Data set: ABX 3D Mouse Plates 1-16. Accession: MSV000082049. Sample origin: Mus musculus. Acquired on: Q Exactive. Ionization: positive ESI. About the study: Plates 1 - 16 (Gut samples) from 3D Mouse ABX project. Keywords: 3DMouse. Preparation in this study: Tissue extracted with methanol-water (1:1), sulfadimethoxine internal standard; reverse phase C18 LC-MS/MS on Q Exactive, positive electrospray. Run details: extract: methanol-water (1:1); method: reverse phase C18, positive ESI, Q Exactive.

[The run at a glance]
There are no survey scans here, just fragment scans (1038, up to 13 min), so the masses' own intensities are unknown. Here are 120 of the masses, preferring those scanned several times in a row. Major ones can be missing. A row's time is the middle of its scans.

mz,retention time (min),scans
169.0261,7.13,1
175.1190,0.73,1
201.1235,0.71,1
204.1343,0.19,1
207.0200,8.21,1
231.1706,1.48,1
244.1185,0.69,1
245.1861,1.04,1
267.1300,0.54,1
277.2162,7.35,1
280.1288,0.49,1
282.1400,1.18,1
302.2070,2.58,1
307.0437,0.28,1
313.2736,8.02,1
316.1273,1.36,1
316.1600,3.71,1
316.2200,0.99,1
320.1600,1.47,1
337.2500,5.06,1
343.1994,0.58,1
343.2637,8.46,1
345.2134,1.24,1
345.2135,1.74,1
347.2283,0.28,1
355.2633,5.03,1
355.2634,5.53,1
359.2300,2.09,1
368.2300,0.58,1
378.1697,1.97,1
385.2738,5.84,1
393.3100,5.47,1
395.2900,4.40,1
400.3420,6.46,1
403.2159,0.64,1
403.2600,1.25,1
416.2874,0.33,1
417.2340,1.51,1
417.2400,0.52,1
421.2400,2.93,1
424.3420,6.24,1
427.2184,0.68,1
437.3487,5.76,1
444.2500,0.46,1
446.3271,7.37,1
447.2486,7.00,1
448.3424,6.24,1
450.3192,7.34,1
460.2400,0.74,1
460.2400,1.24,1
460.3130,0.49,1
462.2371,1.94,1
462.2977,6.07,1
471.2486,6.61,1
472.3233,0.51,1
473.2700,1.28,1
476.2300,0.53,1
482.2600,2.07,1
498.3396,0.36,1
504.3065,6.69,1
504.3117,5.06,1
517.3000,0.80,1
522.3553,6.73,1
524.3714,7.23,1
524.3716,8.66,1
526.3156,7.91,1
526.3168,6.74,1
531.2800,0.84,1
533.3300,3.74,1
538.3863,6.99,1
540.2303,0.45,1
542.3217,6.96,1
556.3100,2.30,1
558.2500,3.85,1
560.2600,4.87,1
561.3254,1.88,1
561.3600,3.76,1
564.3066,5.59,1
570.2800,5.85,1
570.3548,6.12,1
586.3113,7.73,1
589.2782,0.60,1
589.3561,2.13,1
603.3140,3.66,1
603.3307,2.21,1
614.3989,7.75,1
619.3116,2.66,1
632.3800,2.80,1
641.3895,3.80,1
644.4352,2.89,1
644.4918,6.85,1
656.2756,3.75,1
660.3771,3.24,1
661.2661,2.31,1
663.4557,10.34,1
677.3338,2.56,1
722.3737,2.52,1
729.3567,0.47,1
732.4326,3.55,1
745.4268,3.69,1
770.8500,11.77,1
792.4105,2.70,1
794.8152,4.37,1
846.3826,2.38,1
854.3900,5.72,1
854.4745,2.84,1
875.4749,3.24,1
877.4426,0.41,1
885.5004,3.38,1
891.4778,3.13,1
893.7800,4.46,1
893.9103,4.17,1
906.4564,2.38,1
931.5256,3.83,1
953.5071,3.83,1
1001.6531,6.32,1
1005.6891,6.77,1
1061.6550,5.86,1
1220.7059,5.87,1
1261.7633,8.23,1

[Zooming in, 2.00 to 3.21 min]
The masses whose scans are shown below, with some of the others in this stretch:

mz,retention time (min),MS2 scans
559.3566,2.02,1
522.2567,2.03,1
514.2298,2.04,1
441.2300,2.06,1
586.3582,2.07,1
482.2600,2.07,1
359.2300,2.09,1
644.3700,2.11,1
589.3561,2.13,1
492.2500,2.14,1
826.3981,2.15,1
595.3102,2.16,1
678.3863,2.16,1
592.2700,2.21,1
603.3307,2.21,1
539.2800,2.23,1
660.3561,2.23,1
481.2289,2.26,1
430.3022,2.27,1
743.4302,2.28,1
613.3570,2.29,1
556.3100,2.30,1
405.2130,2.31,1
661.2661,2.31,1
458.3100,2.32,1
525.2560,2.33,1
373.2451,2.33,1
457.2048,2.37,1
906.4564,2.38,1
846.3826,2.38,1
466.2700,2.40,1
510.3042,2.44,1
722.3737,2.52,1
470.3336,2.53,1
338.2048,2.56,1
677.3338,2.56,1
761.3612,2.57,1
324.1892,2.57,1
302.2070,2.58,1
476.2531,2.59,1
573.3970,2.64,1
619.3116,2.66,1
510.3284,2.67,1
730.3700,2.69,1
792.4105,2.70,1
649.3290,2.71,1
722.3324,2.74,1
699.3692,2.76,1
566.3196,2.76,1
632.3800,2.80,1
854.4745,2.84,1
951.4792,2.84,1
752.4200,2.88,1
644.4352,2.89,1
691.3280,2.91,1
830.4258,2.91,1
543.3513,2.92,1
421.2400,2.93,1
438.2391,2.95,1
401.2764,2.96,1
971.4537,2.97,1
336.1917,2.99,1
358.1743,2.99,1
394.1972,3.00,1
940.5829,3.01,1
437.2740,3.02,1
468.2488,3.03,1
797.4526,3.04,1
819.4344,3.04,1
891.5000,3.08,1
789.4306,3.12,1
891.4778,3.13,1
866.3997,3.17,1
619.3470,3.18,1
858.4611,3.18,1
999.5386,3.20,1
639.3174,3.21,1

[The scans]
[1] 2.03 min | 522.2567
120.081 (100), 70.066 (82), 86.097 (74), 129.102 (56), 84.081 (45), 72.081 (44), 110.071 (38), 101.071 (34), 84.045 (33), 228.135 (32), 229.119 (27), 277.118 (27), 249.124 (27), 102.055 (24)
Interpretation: Tentative composition C24H36N5O8+. This ion alone may not settle the call. Confidence 0.50.
Peak formulas, by exact mass: 277.118: C14H17N2O4+; 249.124: C13H17N2O3+; 229.119: C10H17N2O4+; 228.135: C10H18N3O3+; 120.081: C8H10N+; 110.071: C5H8N3+; 102.055: C4H8NO2+; 101.071: C4H9N2O+; 86.097: C5H12N+; 84.081: C5H10N+; 84.045: C4H6NO+; 72.081: C4H10N+; 70.066: C4H8N+

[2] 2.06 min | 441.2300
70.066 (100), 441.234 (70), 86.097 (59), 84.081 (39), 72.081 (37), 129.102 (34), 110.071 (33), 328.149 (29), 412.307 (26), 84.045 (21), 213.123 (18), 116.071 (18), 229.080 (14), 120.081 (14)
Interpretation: Tentative composition C18H34N4NaO7+. Confidence 0.51.
Peak formulas, by exact mass: 441.234: C18H34N4NaO7+ precursor; 229.080: C7H14N2NaO5+; 213.123: C10H17N2O3+; 120.081: C8H10N+; 116.071: C5H10NO2+; 110.071: C5H8N3+; 86.097: C5H12N+; 84.081: C5H10N+; 84.045: C4H6NO+; 72.081: C4H10N+; 70.066: C4H8N+

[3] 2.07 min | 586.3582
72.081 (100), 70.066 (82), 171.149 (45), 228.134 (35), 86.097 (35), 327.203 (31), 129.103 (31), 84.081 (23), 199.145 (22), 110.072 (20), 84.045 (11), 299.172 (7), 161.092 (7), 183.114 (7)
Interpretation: Tentative composition C26H48N7O8+. Confidence 0.71.
Peak formulas, by exact mass: 228.134: C10H18N3O3+; 199.145: C10H19N2O2+; 183.114: C9H15N2O2+; 171.149: C9H19N2O+; 161.092: C6H13N2O3+; 110.072: C5H8N3+; 86.097: C5H12N+; 84.081: C5H10N+; 84.045: C4H6NO+; 72.081: C4H10N+; 70.066: C4H8N+

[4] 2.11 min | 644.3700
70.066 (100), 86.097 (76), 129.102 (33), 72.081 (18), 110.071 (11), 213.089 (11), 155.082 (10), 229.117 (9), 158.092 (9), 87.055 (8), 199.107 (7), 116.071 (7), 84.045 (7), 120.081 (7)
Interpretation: Likely formula C27H49N9O9 ([M+H]+, ion C27H50N9O9+). This scan alone may not settle the call. Confidence 0.74.
Peak formulas, by exact mass: 213.089: C10H9N6+; 199.107: C9H15N2O3+; 158.092: C6H12N3O2+; 155.082: C7H11N2O2+; 120.081: C8H10N+; 116.071: C5H10NO2+; 110.071: C5H8N3+; 87.055: C3H7N2O+; 86.097: C5H12N+; 84.045: C4H6NO+; 72.081: C4H10N+; 70.066: C4H8N+

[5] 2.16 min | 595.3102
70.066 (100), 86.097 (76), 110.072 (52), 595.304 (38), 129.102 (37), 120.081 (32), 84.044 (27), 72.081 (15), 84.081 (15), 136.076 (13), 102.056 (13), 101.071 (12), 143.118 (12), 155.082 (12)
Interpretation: Low-mass fragments fit 155.082 C7H11N2O2+, 143.118 C7H15N2O+, 136.076 C8H10NO+, 120.081 C8H10N+, 110.072 C5H8N3+, 102.056 C4H8NO2+, 101.071 C4H9N2O+, 86.097 C5H12N+, 84.081 C5H10N+, 84.044 C4H6NO+, 72.081 C4H10N+, 70.066 C4H8N+. Possible markers: 120.081 (phenylalanine immonium), 110.072 (histidine immonium), 86.097 (leucine or isoleucine immonium). Formula: undetermined. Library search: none.

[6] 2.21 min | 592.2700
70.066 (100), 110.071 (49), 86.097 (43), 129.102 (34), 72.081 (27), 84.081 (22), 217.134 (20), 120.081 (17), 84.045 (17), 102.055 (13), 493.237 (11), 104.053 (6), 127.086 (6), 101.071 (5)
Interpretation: Low-mass fragments fit 120.081 C8H10N+, 110.071 C5H8N3+, 102.055 C4H8NO2+, 101.071 C4H9N2O+, 86.097 C5H12N+, 84.081 C5H10N+, 84.045 C4H6NO+, 72.081 C4H10N+, 70.066 C4H8N+. Possible markers: 120.081 (phenylalanine immonium), 110.071 (histidine immonium), 86.097 (leucine or isoleucine immonium). Formula: undetermined. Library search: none.

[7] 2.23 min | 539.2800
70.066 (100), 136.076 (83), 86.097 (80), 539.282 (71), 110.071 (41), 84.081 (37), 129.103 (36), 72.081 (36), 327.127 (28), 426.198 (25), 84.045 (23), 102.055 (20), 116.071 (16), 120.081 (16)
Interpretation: Tentative composition C24H39N6O8+. This ion alone may not settle the call. Confidence 0.50.
Peak formulas, by exact mass: 539.282: C24H39N6O8+ precursor; 426.198: C18H28N5O7+ (loss of C6H11NO); 327.127: C8H19N6O8+; 136.076: C8H10NO+; 120.081: C8H10N+; 116.071: C5H10NO2+; 110.071: C5H8N3+; 102.055: C4H8NO2+; 86.097: C5H12N+; 84.081: C5H10N+; 84.045: C4H6NO+; 72.081: C4H10N+; 70.066: C4H8N+

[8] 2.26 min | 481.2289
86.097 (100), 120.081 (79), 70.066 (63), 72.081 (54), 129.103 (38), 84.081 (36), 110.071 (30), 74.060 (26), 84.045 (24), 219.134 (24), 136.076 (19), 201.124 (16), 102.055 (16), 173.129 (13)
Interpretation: Likely formula C22H32N4O8 ([M+H]+, ion C22H33N4O8+). This scan alone may not settle the call. Confidence 0.88.
Chance of each structure for C22H32N4O8 [M+H]+: CC(C)CC(NC(=O)C(N)CC(=O)O)C(=O)NC(Cc1ccc(O)cc1)C(=O)NC(C)C(=O)O (in silico): 0.07; CCC(C)C(NC(=O)C(N)CC(=O)O)C(=O)NC(Cc1ccc(O)cc1)C(=O)NC(C)C(=O)O (in silico): 0.03; something else: 0.90
Peak formulas, by exact mass: 219.134: C9H19N2O4+; 201.124: C9H17N2O3+; 173.129: C8H17N2O2+; 136.076: C8H10NO+; 120.081: C8H10N+; 110.071: C5H8N3+; 102.055: C4H8NO2+; 86.097: C5H12N+; 84.081: C5H10N+; 84.045: C4H6NO+; 74.060: C3H8NO+; 72.081: C4H10N+; 70.066: C4H8N+

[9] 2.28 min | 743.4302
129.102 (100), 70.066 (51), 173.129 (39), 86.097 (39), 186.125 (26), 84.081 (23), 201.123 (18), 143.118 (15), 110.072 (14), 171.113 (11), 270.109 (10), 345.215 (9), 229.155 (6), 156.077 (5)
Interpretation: Low-mass fragments fit 173.129 C8H17N2O2+, 171.113 C8H15N2O2+, 156.077 C6H10N3O2+, 143.118 C7H15N2O+, 110.072 C5H8N3+, 86.097 C5H12N+, 84.081 C5H10N+, 70.066 C4H8N+. Possible markers: 86.097 (leucine or isoleucine immonium), 84.081 (lysine or pipecolate immonium), 70.066 (proline immonium). Formula: undetermined. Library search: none.

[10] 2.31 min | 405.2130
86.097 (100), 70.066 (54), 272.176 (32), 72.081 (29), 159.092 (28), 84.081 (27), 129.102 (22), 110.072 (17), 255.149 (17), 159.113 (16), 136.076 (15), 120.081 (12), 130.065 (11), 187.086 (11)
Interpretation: Tentatively CCC(C)C(NC(=O)C(N)Cc1c[nH]c2ccccc12)C(=O)NC(CO)C(=O)O or a related isomer (C20H28N4O5, [M+H]+). Confidence 0.52.
Chance of each structure for C20H28N4O5 [M+H]+: CCC(C)C(NC(=O)C(N)Cc1c[nH]c2ccccc12)C(=O)NC(CO)C(=O)O: 0.15; CC(C)CC(NC(=O)C(N)Cc1c[nH]c2ccccc12)C(=O)NC(CO)C(=O)O: 0.05; something else: 0.80
Peak formulas, by exact mass: 272.176: C16H22N3O+ (loss of C4H7NO4); 255.149: C16H19N2O+ (loss of C4H10N2O4); 187.086: C11H11N2O+; 159.113: C7H15N2O2+; 159.092: C10H11N2+; 136.076: C8H10NO+; 130.065: C9H8N+; 120.081: C8H10N+; 110.072: C5H8N3+; 86.097: C5H12N+; 84.081: C5H10N+; 72.081: C4H10N+; 70.066: C4H8N+

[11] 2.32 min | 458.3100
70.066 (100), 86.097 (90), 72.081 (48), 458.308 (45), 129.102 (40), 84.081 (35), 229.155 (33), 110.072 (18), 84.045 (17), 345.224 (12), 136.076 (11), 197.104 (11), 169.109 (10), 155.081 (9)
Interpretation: Tentative composition C20H40N7O5+. Confidence 0.72.
Peak formulas, by exact mass: 458.308: C20H40N7O5+ precursor; 345.224: C14H29N6O4+ (loss of C6H11NO); 229.155: C11H21N2O3+; 197.104: C8H13N4O2+; 169.109: C7H13N4O+; 155.081: C7H11N2O2+; 136.076: C8H10NO+; 110.072: C5H8N3+; 86.097: C5H12N+; 84.081: C5H10N+; 84.045: C4H6NO+; 72.081: C4H10N+; 70.066: C4H8N+

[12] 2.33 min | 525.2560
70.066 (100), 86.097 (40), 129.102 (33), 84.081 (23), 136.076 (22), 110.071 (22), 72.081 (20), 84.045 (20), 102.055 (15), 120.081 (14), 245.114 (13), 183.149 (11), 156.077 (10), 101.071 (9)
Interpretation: Low-mass fragments fit 156.077 C6H10N3O2+, 136.076 C8H10NO+, 120.081 C8H10N+, 110.071 C5H8N3+, 102.055 C4H8NO2+, 101.071 C4H9N2O+, 86.097 C5H12N+, 84.081 C5H10N+, 84.045 C4H6NO+, 72.081 C4H10N+, 70.066 C4H8N+. Possible markers: 136.076 (tyrosine immonium), 110.071 (histidine immonium), 86.097 (leucine or isoleucine immonium). Formula candidates: C24H37N4O9+, score 0.14. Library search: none.

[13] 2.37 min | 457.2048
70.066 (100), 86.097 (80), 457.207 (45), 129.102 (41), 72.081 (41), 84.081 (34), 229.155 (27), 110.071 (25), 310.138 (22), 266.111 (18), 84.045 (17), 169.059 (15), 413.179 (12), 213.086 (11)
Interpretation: Low-mass fragments fit 110.071 C5H8N3+, 86.097 C5H12N+, 84.081 C5H10N+, 84.045 C4H6NO+, 72.081 C4H10N+, 70.066 C4H8N+. Possible markers: 110.071 (histidine immonium), 86.097 (leucine or isoleucine immonium), 84.081 (lysine or pipecolate immonium). Formula candidates: C18H29N6O8+, score 0.08. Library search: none.

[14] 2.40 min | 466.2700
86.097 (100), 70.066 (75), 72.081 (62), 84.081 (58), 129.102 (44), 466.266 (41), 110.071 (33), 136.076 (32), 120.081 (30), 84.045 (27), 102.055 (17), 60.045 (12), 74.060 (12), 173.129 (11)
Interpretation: Formula candidates: C27H36N3O4+, score 0.67. The first would be C27H35N3O4 as [M+H]+. If C27H36N3O4+: assigned product ions: 173.129 C8H17N2O2+, 136.076 C8H10NO+, 120.081 C8H10N+, 110.071 C5H8N3+, 102.055 C4H8NO2+, 86.097 C5H12N+, 84.081 C5H10N+, 84.045 C4H6NO+, 74.060 C3H8NO+, 72.081 C4H10N+, 70.066 C4H8N+, 60.045 C2H6NO+. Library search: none.

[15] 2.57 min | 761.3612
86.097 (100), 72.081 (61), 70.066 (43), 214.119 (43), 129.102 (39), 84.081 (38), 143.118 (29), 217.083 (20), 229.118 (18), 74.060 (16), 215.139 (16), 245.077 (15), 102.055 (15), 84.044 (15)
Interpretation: Low-mass fragments fit 143.118 C7H15N2O+, 102.055 C4H8NO2+, 86.097 C5H12N+, 84.081 C5H10N+, 84.044 C4H6NO+, 74.060 C3H8NO+, 72.081 C4H10N+, 70.066 C4H8N+. Possible markers: 86.097 (leucine or isoleucine immonium), 84.081 (lysine or pipecolate immonium), 70.066 (proline immonium). Formula: undetermined. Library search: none.

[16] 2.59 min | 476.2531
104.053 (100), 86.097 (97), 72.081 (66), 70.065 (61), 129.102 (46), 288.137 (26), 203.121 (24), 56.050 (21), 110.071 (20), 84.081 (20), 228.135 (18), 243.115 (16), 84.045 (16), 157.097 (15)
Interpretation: Tentative composition C20H38N5O6S+. Confidence 0.55.
Peak formulas, by exact mass: 288.137: C12H22N3O3S+ (loss of C8H16N2O3); 243.115: C9H17N5OS+•; 228.135: C10H18N3O3+; 203.121: C9H19N2OS+; 157.097: C7H13N2O2+; 110.071: C5H8N3+; 104.053: C4H10NS+; 86.097: C5H12N+; 84.081: C5H10N+; 84.045: C4H6NO+; 72.081: C4H10N+; 70.065: C4H8N+; 56.050: C3H6N+

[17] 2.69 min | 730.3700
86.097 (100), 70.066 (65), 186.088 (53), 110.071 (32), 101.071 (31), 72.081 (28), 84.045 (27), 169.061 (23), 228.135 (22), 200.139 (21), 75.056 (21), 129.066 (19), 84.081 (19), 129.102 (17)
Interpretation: Low-mass fragments fit 169.061 C7H9N2O3+, 129.066 C5H9N2O2+, 110.071 C5H8N3+, 101.071 C4H9N2O+, 86.097 C5H12N+, 84.081 C5H10N+, 84.045 C4H6NO+, 75.056 C2H7N2O+, 72.081 C4H10N+, 70.066 C4H8N+. Possible markers: 110.071 (histidine immonium), 86.097 (leucine or isoleucine immonium), 84.081 (lysine or pipecolate immonium). Formula candidates: C41H52N3O9+, score 0.10. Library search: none.

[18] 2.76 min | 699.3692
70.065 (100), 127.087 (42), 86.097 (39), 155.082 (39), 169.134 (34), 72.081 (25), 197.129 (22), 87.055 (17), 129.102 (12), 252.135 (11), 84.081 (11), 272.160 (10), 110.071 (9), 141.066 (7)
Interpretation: Low-mass fragments fit 169.134 C9H17N2O+, 155.082 C7H11N2O2+, 141.066 C6H9N2O2+, 127.087 C6H11N2O+, 110.071 C5H8N3+, 87.055 C3H7N2O+, 86.097 C5H12N+, 84.081 C5H10N+, 72.081 C4H10N+, 70.065 C4H8N+. Possible markers: 86.097 (leucine or isoleucine immonium), 70.065 (proline immonium). Formula: undetermined. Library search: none.

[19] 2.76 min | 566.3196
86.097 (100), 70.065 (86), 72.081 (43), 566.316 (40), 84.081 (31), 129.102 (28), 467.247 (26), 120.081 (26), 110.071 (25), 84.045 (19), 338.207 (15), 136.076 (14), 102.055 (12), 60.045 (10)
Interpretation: Low-mass fragments fit 120.081 C8H10N+, 110.071 C5H8N3+, 102.055 C4H8NO2+, 86.097 C5H12N+, 84.081 C5H10N+, 84.045 C4H6NO+, 72.081 C4H10N+, 70.065 C4H8N+, 60.045 C2H6NO+. Possible markers: 120.081 (phenylalanine immonium), 110.071 (histidine immonium), 86.097 (leucine or isoleucine immonium). Formula candidates: C25H49N3O9P+, score 0.23; C27H44N5O8+, score 0.14. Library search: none.

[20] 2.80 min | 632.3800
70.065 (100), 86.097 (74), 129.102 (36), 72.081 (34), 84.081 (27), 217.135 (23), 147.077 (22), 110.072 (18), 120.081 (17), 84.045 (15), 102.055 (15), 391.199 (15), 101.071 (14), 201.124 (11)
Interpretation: Likely formula C31H49N7O7 ([M+H]+, ion C31H50N7O7+). This scan alone may not settle the call. Confidence 0.79.
Peak formulas, by exact mass: 217.135: C13H17N2O+; 201.124: C9H17N2O3+; 147.077: C5H11N2O3+; 120.081: C8H10N+; 110.072: C5H8N3+; 102.055: C4H8NO2+; 101.071: C4H9N2O+; 86.097: C5H12N+; 84.081: C5H10N+; 84.045: C4H6NO+; 72.081: C4H10N+; 70.065: C4H8N+

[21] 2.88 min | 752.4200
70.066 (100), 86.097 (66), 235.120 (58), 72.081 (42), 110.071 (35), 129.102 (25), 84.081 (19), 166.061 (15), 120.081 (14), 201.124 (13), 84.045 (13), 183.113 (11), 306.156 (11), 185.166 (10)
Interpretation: Low-mass fragments fit 120.081 C8H10N+, 110.071 C5H8N3+, 86.097 C5H12N+, 84.081 C5H10N+, 84.045 C4H6NO+, 72.081 C4H10N+, 70.066 C4H8N+. Possible markers: 110.071 (histidine immonium), 86.097 (leucine or isoleucine immonium), 84.081 (lysine or pipecolate immonium). Formula: undetermined. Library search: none.

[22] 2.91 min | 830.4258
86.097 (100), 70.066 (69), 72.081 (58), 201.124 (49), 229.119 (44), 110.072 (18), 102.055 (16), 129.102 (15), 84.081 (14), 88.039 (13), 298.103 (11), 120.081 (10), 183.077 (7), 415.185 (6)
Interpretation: Low-mass fragments fit 120.081 C8H10N+, 110.072 C5H8N3+, 102.055 C4H8NO2+, 88.039 C3H6NO2+, 86.097 C5H12N+, 84.081 C5H10N+, 72.081 C4H10N+, 70.066 C4H8N+. Possible markers: 110.072 (histidine immonium), 86.097 (leucine or isoleucine immonium), 70.066 (proline immonium). Formula: undetermined. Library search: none.

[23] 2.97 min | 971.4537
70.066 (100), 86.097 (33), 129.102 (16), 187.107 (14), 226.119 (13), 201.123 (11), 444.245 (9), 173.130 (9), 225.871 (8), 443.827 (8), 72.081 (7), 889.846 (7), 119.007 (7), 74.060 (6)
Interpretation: Tentative composition C40H68N8NaO18+. This ion alone may not settle the call. Confidence 0.71.
Peak formulas, by exact mass: 226.119: C10H16N3O3+; 201.123: C9H17N2O3+; 187.107: C8H15N2O3+; 86.097: C5H12N+; 74.060: C3H8NO+; 72.081: C4H10N+; 70.066: C4H8N+

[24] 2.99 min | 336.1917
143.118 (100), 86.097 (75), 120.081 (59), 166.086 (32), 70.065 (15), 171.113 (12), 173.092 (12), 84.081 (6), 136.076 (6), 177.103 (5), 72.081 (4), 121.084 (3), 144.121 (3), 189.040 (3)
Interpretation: Tentatively Gly-Leu-Phe, CC(C)CC(NC(=O)CN)C(=O)NC(Cc1ccccc1)C(=O)O or a related isomer (C17H25N3O4, [M+H]+). Confidence 0.51.
Chance of each structure for C17H25N3O4 [M+H]+: Gly-Leu-Phe, CC(C)CC(NC(=O)CN)C(=O)NC(Cc1ccccc1)C(=O)O: 0.29; Gly-Phe-Leu, CC(C)CC(NC(=O)C(Cc1ccccc1)NC(=O)CN)C(=O)O: 0.05; Gly-Phe-Ile, CCC(C)C(NC(=O)C(Cc1ccccc1)NC(=O)CN)C(=O)O: 0.05; Gly-Ile-Phe, CCC(C)C(NC(=O)CN)C(=O)NC(Cc1ccccc1)C(=O)O: 0.05; something else: 0.56
Peak formulas, by exact mass: 177.103: C10H13N2O+ (loss of C7H13NO3); 173.092: C7H13N2O3+ (loss of C10H13NO); 171.113: C8H15N2O2+ (loss of C9H11NO2); 166.086: C9H12NO2+ (loss of C8H14N2O2); 143.118: C7H15N2O+ (loss of C10H11NO3); 136.076: C8H10NO+; 120.081: C8H10N+; 86.097: C5H12N+; 84.081: C5H10N+; 70.065: C4H8N+

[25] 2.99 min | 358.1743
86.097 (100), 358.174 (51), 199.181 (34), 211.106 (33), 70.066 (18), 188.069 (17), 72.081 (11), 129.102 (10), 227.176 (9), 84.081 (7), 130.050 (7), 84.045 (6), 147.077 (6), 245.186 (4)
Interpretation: Elutes with scan 24, and together they fit one molecule, C17H25N3O4, as [M+H]+ there and [M+Na]+ here. The ion is then C17H25N3NaO4+.
Chance of each structure for C17H25N3O4 [M+Na]+: Leu-Gly-Phe, CC(C)CC(N)C(=O)NCC(=O)NC(Cc1ccccc1)C(=O)O: 0.07; Ile-Gly-Phe, CCC(C)C(N)C(=O)NCC(=O)NC(Cc1ccccc1)C(=O)O: 0.05; Gly-Leu-Phe, CC(C)CC(NC(=O)CN)C(=O)NC(Cc1ccccc1)C(=O)O: 0.03; something else: 0.85
Peak formulas, by exact mass: 358.174: C17H25N3NaO4+ precursor; 227.176: C12H23N2O2+ (loss of C5H2NNaO2); 211.106: C8H16N2NaO3+ (loss of C9H9NO); 199.181: C11H23N2O+ (loss of C6H2NNaO3); 188.069: C9H11NNaO2+ (loss of C8H14N2O2); 147.077: C5H11N2O3+; 130.050: C5H8NO3+; 86.097: C5H12N+; 84.081: C5H10N+; 84.045: C4H6NO+; 72.081: C4H10N+; 70.066: C4H8N+

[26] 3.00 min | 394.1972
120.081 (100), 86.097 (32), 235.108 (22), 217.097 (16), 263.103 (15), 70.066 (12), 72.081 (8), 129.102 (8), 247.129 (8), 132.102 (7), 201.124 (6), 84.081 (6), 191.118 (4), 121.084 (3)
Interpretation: Likely formula C19H27N3O6 ([M+H]+, ion C19H28N3O6+). Confidence 0.99.
Chance of each structure for C19H27N3O6 [M+H]+: Phe-Asp-Ile, CCC(C)C(NC(=O)C(CC(=O)O)NC(=O)C(N)Cc1ccccc1)C(=O)O: 0.19; Phe-Asp-Leu, CC(C)CC(NC(=O)C(CC(=O)O)NC(=O)C(N)Cc1ccccc1)C(=O)O: 0.13; something else: 0.68
Peak formulas, by exact mass: 263.103: C13H15N2O4+ (loss of C6H13NO2); 247.129: C10H19N2O5+ (loss of C9H9NO); 235.108: C12H15N2O3+ (loss of C7H13NO3); 217.097: C12H13N2O2+ (loss of C7H15NO4); 201.124: C9H17N2O3+ (loss of C10H11NO3); 132.102: C6H14NO2+; 120.081: C8H10N+; 86.097: C5H12N+; 84.081: C5H10N+; 72.081: C4H10N+; 70.066: C4H8N+

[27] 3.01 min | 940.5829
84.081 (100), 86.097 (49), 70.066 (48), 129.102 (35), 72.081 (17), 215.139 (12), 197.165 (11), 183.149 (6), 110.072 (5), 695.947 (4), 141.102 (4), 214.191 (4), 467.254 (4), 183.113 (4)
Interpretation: Likely formula C43H77N11O12 ([M+H]+, ion C43H78N11O12+). Confidence 0.73.
Peak formulas, by exact mass: 215.139: C10H19N2O3+; 197.165: C11H21N2O+; 183.149: C10H19N2O+; 110.072: C5H8N3+; 86.097: C5H12N+; 84.081: C5H10N+; 72.081: C4H10N+; 70.066: C4H8N+

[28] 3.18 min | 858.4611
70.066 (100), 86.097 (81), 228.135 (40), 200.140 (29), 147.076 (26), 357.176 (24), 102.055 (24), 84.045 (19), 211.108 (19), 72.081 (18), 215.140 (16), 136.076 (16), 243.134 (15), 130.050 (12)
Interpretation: Low-mass fragments fit 147.076 C5H11N2O3+, 136.076 C8H10NO+, 130.050 C5H8NO3+, 102.055 C4H8NO2+, 86.097 C5H12N+, 84.045 C4H6NO+, 72.081 C4H10N+, 70.066 C4H8N+. Possible markers: 136.076 (tyrosine immonium), 86.097 (leucine or isoleucine immonium), 84.045 (glutamate or glutamine fragment). Formula: undetermined. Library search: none.

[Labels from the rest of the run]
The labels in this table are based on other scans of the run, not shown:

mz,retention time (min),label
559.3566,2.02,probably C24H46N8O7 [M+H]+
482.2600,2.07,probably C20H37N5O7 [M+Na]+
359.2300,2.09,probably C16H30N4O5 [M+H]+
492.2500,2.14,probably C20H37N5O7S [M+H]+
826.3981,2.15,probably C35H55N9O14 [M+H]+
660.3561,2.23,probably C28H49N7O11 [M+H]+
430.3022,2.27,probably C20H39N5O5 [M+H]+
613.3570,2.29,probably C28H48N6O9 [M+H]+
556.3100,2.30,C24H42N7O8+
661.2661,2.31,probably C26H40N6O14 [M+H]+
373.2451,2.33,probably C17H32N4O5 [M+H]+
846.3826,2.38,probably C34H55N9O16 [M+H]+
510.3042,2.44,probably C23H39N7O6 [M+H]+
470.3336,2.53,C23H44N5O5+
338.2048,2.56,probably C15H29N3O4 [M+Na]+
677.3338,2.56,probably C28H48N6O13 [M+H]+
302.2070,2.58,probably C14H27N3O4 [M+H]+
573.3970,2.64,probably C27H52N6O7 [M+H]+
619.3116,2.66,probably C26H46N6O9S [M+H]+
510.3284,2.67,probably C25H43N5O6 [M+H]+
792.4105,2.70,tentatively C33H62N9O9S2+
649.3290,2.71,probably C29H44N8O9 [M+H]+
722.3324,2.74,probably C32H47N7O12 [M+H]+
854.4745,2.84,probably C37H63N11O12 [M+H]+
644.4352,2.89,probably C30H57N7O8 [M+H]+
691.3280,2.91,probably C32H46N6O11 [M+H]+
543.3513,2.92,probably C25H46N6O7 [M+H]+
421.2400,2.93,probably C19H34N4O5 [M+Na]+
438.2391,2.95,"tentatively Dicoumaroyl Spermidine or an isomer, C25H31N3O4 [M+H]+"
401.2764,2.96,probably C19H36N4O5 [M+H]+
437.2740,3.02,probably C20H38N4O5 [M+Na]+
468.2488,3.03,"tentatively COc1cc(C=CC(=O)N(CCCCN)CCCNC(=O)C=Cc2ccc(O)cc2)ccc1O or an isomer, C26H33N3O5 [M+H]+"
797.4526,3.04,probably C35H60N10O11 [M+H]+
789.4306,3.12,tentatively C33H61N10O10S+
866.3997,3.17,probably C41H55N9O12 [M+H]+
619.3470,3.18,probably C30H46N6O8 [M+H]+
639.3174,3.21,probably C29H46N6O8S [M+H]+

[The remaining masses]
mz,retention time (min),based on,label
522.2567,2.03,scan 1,tentatively C24H36N5O8+
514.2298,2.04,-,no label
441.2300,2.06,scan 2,tentatively C18H34N4NaO7+
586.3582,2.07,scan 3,tentatively C26H48N7O8+
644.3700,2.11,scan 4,probably C27H49N9O9 [M+H]+
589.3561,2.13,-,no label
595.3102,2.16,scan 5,no label
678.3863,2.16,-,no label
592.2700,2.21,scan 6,no label
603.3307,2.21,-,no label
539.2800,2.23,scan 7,tentatively C24H39N6O8+
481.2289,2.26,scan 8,probably C22H32N4O8 [M+H]+
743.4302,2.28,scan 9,no label
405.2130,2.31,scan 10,"tentatively CCC(C)C(NC(=O)C(N)Cc1c[nH]c2ccccc12)C(=O)NC(CO)C(=O)O or an isomer, C20H28N4O5 [M+H]+"
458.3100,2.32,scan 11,tentatively C20H40N7O5+
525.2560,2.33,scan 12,no label
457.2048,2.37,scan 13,no label
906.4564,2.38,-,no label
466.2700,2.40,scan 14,no label
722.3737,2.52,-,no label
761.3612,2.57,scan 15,no label
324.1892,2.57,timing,probably [M+Na]+ of the molecule that gives 302.2070 (C14H27N3O4)
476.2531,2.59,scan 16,tentatively C20H38N5O6S+
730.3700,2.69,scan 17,no label
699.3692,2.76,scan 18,no label
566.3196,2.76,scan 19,no label
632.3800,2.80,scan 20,probably C31H49N7O7 [M+H]+
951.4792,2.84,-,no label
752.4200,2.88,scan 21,no label
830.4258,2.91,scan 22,no label
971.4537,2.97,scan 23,tentatively C40H68N8NaO18+
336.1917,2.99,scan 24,"tentatively Gly-Leu-Phe or an isomer, C17H25N3O4 [M+H]+"
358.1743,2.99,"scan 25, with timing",probably [M+Na]+ of the molecule that gives 336.1917 (tentatively Gly-Leu-Phe or an isomer)
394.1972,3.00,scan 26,probably C19H27N3O6 [M+H]+
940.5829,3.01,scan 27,probably C43H77N11O12 [M+H]+
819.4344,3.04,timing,probably [M+Na]+ of the molecule that gives 797.4526 (C35H60N10O11)
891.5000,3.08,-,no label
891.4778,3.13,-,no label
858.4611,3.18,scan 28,no label
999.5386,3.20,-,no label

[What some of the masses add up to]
- At 2.58 min, 2 masses probably come from one molecule, C14H27N3O4: 302.2070 [M+H]+ and 324.1892 [M+Na]+.
- At 2.99 min, 2 masses probably come from one molecule, tentatively Gly-Leu-Phe or an isomer (C17H25N3O4): 336.1917 [M+H]+ and 358.1743 [M+Na]+.
- At 3.04 min, 2 masses probably come from one molecule, C35H60N10O11: 797.4526 [M+H]+ and 819.4344 [M+Na]+.